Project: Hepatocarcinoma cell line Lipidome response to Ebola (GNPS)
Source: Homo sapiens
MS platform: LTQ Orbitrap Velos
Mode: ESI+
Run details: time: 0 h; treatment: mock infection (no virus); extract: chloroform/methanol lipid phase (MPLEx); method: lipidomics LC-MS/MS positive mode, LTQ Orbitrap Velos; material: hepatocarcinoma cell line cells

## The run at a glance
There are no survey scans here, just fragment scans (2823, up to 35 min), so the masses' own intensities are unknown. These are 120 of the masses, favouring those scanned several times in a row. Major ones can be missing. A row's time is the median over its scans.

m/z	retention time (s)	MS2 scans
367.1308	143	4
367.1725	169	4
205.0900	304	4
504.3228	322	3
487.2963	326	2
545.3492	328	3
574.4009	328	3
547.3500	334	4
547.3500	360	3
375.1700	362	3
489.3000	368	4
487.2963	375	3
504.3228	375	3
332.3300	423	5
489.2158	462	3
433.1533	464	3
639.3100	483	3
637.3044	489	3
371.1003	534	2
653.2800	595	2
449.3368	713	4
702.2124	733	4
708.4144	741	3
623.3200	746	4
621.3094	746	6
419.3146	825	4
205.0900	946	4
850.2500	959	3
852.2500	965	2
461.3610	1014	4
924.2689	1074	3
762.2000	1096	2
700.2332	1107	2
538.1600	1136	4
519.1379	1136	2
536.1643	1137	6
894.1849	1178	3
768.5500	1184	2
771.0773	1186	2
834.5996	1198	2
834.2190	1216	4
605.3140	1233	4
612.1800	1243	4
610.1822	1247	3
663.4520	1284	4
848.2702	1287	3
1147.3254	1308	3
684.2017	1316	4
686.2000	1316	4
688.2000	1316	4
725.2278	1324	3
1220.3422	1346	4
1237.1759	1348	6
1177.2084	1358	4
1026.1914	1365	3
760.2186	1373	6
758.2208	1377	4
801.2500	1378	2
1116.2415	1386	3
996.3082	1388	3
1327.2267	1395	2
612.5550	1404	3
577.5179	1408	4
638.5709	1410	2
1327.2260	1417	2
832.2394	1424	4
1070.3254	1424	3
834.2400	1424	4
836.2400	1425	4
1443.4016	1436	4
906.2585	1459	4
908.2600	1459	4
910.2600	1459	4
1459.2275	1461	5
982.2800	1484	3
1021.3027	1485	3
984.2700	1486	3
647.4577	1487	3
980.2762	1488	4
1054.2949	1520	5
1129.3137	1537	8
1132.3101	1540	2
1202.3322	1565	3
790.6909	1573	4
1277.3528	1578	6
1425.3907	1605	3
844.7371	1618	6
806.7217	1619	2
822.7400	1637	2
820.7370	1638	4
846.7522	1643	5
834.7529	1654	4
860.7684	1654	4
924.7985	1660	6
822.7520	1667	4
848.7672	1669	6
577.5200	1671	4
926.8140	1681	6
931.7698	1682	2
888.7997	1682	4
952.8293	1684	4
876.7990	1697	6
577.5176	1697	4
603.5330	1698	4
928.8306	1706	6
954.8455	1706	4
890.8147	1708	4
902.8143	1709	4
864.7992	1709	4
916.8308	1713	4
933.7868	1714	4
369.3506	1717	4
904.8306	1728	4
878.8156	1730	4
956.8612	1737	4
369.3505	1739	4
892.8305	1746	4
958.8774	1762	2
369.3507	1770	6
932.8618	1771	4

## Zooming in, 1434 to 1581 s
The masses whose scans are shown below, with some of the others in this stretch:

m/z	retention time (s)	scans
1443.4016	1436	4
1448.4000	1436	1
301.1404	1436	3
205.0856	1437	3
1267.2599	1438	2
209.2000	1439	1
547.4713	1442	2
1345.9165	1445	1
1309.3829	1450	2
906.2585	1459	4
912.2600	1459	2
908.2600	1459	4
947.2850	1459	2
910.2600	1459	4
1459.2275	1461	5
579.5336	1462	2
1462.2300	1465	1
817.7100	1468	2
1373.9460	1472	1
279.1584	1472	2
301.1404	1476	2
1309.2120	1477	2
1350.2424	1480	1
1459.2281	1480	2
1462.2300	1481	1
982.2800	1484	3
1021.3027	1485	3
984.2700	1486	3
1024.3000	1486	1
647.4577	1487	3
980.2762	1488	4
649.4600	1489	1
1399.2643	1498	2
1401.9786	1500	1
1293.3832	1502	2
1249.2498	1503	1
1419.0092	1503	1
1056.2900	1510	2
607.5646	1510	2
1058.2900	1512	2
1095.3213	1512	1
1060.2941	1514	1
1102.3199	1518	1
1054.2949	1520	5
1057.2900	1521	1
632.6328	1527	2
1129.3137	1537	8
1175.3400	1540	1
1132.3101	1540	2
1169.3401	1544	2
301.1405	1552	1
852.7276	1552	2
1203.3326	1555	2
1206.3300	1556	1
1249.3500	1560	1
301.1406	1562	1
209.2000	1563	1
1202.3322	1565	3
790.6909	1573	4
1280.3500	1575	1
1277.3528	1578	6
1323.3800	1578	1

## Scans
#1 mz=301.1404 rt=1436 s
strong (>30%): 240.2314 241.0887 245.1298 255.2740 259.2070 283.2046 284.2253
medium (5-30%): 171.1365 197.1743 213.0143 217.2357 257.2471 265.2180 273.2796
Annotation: Tentative composition C16H22NaO4+. This scan alone may not settle the call. Much of the strong signal is not assigned to this ion.

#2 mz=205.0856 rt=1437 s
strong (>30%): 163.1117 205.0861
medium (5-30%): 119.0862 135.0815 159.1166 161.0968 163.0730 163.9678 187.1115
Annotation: Tentative composition C12H13O3+.

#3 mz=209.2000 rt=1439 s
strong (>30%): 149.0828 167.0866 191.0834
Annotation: Tentative composition C13H25N2+. This scan alone may not settle the call. Much of the strong signal is not assigned to this ion.

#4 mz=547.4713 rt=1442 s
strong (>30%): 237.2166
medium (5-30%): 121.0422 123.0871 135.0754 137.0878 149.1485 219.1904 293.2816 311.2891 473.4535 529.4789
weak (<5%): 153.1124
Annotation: Tentative composition C35H63O4+. This scan alone may not settle the call. Much of the strong signal is not assigned to this ion.

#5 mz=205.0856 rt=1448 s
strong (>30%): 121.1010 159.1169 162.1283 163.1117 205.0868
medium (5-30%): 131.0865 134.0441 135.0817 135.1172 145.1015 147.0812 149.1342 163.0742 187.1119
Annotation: The ion is C12H13O3+. This scan alone may not settle the call.

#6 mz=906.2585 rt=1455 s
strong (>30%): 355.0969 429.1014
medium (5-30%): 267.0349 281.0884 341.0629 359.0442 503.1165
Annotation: Likely siloxane background ion. This scan alone may not settle the call.

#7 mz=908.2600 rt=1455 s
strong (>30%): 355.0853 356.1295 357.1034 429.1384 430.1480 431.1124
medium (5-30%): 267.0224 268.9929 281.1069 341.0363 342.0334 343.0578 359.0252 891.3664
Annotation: Likely siloxane background ion. This scan alone may not settle the call.

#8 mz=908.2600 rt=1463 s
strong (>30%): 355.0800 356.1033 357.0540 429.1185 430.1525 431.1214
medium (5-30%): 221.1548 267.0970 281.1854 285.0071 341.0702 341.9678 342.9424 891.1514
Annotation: Likely siloxane background ion. This scan alone may not settle the call.

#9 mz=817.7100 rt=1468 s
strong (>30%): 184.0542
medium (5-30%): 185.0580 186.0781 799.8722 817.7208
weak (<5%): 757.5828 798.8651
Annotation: Tentative composition C47H98N2O6P+. This scan alone may not settle the call. Much of the strong signal is not assigned to this ion.

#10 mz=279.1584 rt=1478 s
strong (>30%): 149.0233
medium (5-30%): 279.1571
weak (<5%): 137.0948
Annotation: Ion C16H23O4+, likely [M+H]+ of C16H22O4; structure open.
Fragment ions:
  m/z 149.0233 C8H5O3+
  m/z 279.1571 C16H23O4+ (precursor)
Possible structures for C16H22O4 [M+H]+ (probability):
  Dibutyl phthalate, CCCCOC(=O)c1ccccc1C(=O)OCCCC 32%
  Diisobutyl phthalate, CC(C)COC(=O)c1ccccc1C(=O)OCC(C)C 6%
  Octyl hydrogen phthalate, CCCCCCCCOC(=O)c1ccccc1C(=O)O 6%
  not listed 56%

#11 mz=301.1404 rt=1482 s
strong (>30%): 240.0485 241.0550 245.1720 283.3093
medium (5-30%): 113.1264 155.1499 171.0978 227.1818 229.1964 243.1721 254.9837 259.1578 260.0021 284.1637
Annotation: The ion is C16H22NaO4+. This ion alone may not settle the call. Much of the strong signal is not assigned to this ion.

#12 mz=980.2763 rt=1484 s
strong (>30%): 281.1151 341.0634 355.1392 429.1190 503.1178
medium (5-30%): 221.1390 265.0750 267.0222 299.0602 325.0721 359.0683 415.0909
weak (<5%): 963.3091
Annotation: Likely siloxane background ion. This scan alone may not settle the call.

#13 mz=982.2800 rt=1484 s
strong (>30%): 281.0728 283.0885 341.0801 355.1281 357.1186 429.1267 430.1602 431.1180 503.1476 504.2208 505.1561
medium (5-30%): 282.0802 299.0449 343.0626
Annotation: Tentative composition C43H52NO25+. This scan alone may not settle the call.
Fragment ions:
  m/z 341.0801 C22H13O4+
  m/z 357.1186 C16H21O9+
  m/z 429.1267 C33H17O+
  m/z 430.1602 C33H20N+
  m/z 431.1180 C18H23O12+
  m/z 503.1476 C32H23O6+
  m/z 504.2208 C23H36O12+•
  m/z 505.1561 C21H29O14+

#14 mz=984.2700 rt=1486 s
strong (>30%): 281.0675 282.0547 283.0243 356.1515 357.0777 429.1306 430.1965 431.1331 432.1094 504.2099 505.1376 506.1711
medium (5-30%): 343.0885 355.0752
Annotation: Likely siloxane background ion. This scan alone may not settle the call.

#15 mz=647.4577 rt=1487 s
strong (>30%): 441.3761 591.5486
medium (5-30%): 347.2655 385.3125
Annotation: The ion is C42H64O3P+. This scan alone may not settle the call.

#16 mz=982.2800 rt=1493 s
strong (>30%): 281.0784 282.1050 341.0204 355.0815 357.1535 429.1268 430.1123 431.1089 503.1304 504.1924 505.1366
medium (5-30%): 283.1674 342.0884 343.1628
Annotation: Tentative composition C43H52NO25+. This scan alone may not settle the call.
Fragment ions:
  m/z 342.0884 C22H14O4+•
  m/z 343.1628 C16H25NO7+•
  m/z 355.0815 C19H15O7+
  m/z 357.1535 C17H25O8+
  m/z 429.1268 C33H17O+
  m/z 430.1123 C21H20NO9+
  m/z 504.1924 C18H34NO15+
  m/z 505.1366 C27H23NO9+•

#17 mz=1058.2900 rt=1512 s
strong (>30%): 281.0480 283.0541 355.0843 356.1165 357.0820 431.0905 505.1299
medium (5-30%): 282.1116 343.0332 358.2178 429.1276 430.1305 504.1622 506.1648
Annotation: Likely siloxane background ion. This scan alone may not settle the call.

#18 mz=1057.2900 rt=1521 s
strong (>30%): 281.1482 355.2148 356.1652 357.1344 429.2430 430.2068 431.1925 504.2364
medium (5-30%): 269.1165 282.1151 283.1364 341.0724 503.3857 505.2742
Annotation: Likely siloxane background ion. This scan alone may not settle the call.

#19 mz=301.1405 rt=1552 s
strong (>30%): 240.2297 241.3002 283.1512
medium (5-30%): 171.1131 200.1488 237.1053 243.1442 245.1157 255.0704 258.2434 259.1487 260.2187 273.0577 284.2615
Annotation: Tentative composition C16H22NaO4+. Much of the strong signal is not assigned to this ion.

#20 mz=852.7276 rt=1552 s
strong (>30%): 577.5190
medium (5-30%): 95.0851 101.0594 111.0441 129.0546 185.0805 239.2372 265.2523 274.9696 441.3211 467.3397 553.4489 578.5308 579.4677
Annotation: Tentative composition C51H98NO8+.
Fragment ions:
  m/z 95.0851 C7H11+
  m/z 101.0594 C5H9O2+
  m/z 111.0441 C6H7O2+
  m/z 129.0546 C6H9O3+
  m/z 185.0805 C9H13O4+
  m/z 239.2372 C16H31O+
  m/z 265.2523 C18H33O+
  m/z 441.3211 C25H45O6+
  m/z 467.3397 C30H45NO3+•
  m/z 577.5190 C37H69O4+

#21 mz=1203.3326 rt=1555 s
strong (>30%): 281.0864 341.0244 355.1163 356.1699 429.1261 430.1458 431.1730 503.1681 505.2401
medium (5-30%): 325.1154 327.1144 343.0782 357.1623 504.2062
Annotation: Likely siloxane background ion. This scan alone may not settle the call.

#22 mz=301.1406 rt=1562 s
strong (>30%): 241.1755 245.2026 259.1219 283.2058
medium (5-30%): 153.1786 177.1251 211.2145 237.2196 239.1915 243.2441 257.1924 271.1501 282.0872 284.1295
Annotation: The ion is C16H22NaO4+. This ion alone may not settle the call. Much of the strong signal is not assigned to this ion.

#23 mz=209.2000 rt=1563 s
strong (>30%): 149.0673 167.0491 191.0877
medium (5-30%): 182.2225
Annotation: Likely siloxane background ion. This scan alone may not settle the call.

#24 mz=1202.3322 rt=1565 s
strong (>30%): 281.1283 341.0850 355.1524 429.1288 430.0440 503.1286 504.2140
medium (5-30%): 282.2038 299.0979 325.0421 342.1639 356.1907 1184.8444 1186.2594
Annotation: Likely siloxane background ion. This scan alone may not settle the call.

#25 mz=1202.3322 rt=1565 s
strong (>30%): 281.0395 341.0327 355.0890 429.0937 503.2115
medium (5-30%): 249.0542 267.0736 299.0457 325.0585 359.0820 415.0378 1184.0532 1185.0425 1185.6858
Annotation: Likely siloxane background ion. This scan alone may not settle the call.

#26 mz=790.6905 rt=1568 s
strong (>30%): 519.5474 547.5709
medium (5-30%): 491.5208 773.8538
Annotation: Tentative composition C49H92NO6+.

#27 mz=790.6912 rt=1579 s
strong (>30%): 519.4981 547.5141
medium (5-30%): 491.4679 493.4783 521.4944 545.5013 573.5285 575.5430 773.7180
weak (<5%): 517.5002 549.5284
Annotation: Tentative composition C49H92NO6+. This scan alone may not settle the call.

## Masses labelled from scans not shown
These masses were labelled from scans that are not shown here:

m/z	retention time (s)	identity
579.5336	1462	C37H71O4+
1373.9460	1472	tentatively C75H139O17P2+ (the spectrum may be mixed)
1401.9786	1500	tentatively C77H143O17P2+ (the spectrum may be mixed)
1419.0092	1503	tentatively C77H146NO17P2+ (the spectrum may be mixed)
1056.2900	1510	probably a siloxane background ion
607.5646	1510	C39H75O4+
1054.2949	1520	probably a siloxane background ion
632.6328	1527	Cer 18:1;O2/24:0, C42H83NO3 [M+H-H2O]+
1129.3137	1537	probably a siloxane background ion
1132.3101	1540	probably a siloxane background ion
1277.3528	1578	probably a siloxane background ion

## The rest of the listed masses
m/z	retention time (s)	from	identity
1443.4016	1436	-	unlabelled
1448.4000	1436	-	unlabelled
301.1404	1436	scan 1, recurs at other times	tentatively C16H22NaO4+ (the spectrum may be mixed) (perhaps background, or a peak's tail)
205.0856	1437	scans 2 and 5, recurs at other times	tentatively C12H13O3+ (perhaps background, or a peak's tail)
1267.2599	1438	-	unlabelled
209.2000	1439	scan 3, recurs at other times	tentatively C13H25N2+ (the spectrum may be mixed) (perhaps background, or a peak's tail)
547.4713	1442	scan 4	tentatively C35H63O4+ (the spectrum may be mixed)
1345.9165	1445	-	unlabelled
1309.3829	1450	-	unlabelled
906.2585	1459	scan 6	probably a siloxane background ion
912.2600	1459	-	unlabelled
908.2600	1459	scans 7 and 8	probably a siloxane background ion
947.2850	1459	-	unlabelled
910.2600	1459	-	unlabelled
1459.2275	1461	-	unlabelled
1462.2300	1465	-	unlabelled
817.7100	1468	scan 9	tentatively C47H98N2O6P+ (the spectrum may be mixed)
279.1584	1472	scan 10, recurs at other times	probably C16H22O4 [M+H]+ (perhaps background, or a peak's tail)
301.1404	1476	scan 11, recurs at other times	probably C16H22NaO4+ (the spectrum may be mixed) (perhaps background, or a peak's tail)
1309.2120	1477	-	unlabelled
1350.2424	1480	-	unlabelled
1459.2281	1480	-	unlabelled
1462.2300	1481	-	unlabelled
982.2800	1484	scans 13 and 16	tentatively C43H52NO25+
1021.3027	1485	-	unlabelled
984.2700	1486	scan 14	probably a siloxane background ion
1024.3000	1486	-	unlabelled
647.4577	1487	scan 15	probably C42H64O3P+
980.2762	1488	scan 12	probably a siloxane background ion
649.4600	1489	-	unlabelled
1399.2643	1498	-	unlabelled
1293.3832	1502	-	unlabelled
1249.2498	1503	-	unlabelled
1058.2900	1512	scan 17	probably a siloxane background ion
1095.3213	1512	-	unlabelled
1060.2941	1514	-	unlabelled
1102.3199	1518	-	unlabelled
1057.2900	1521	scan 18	probably a siloxane background ion
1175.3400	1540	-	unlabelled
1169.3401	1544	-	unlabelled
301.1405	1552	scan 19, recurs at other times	tentatively C16H22NaO4+ (the spectrum may be mixed) (perhaps background, or a peak's tail)
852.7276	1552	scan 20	tentatively C51H98NO8+
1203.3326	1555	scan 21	probably a siloxane background ion
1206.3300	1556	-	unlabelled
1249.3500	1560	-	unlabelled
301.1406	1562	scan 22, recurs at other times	probably C16H22NaO4+ (the spectrum may be mixed) (perhaps background, or a peak's tail)
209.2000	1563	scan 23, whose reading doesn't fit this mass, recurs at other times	unlabelled (perhaps background, or a peak's tail)
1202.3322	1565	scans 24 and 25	probably a siloxane background ion
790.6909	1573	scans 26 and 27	tentatively C49H92NO6+
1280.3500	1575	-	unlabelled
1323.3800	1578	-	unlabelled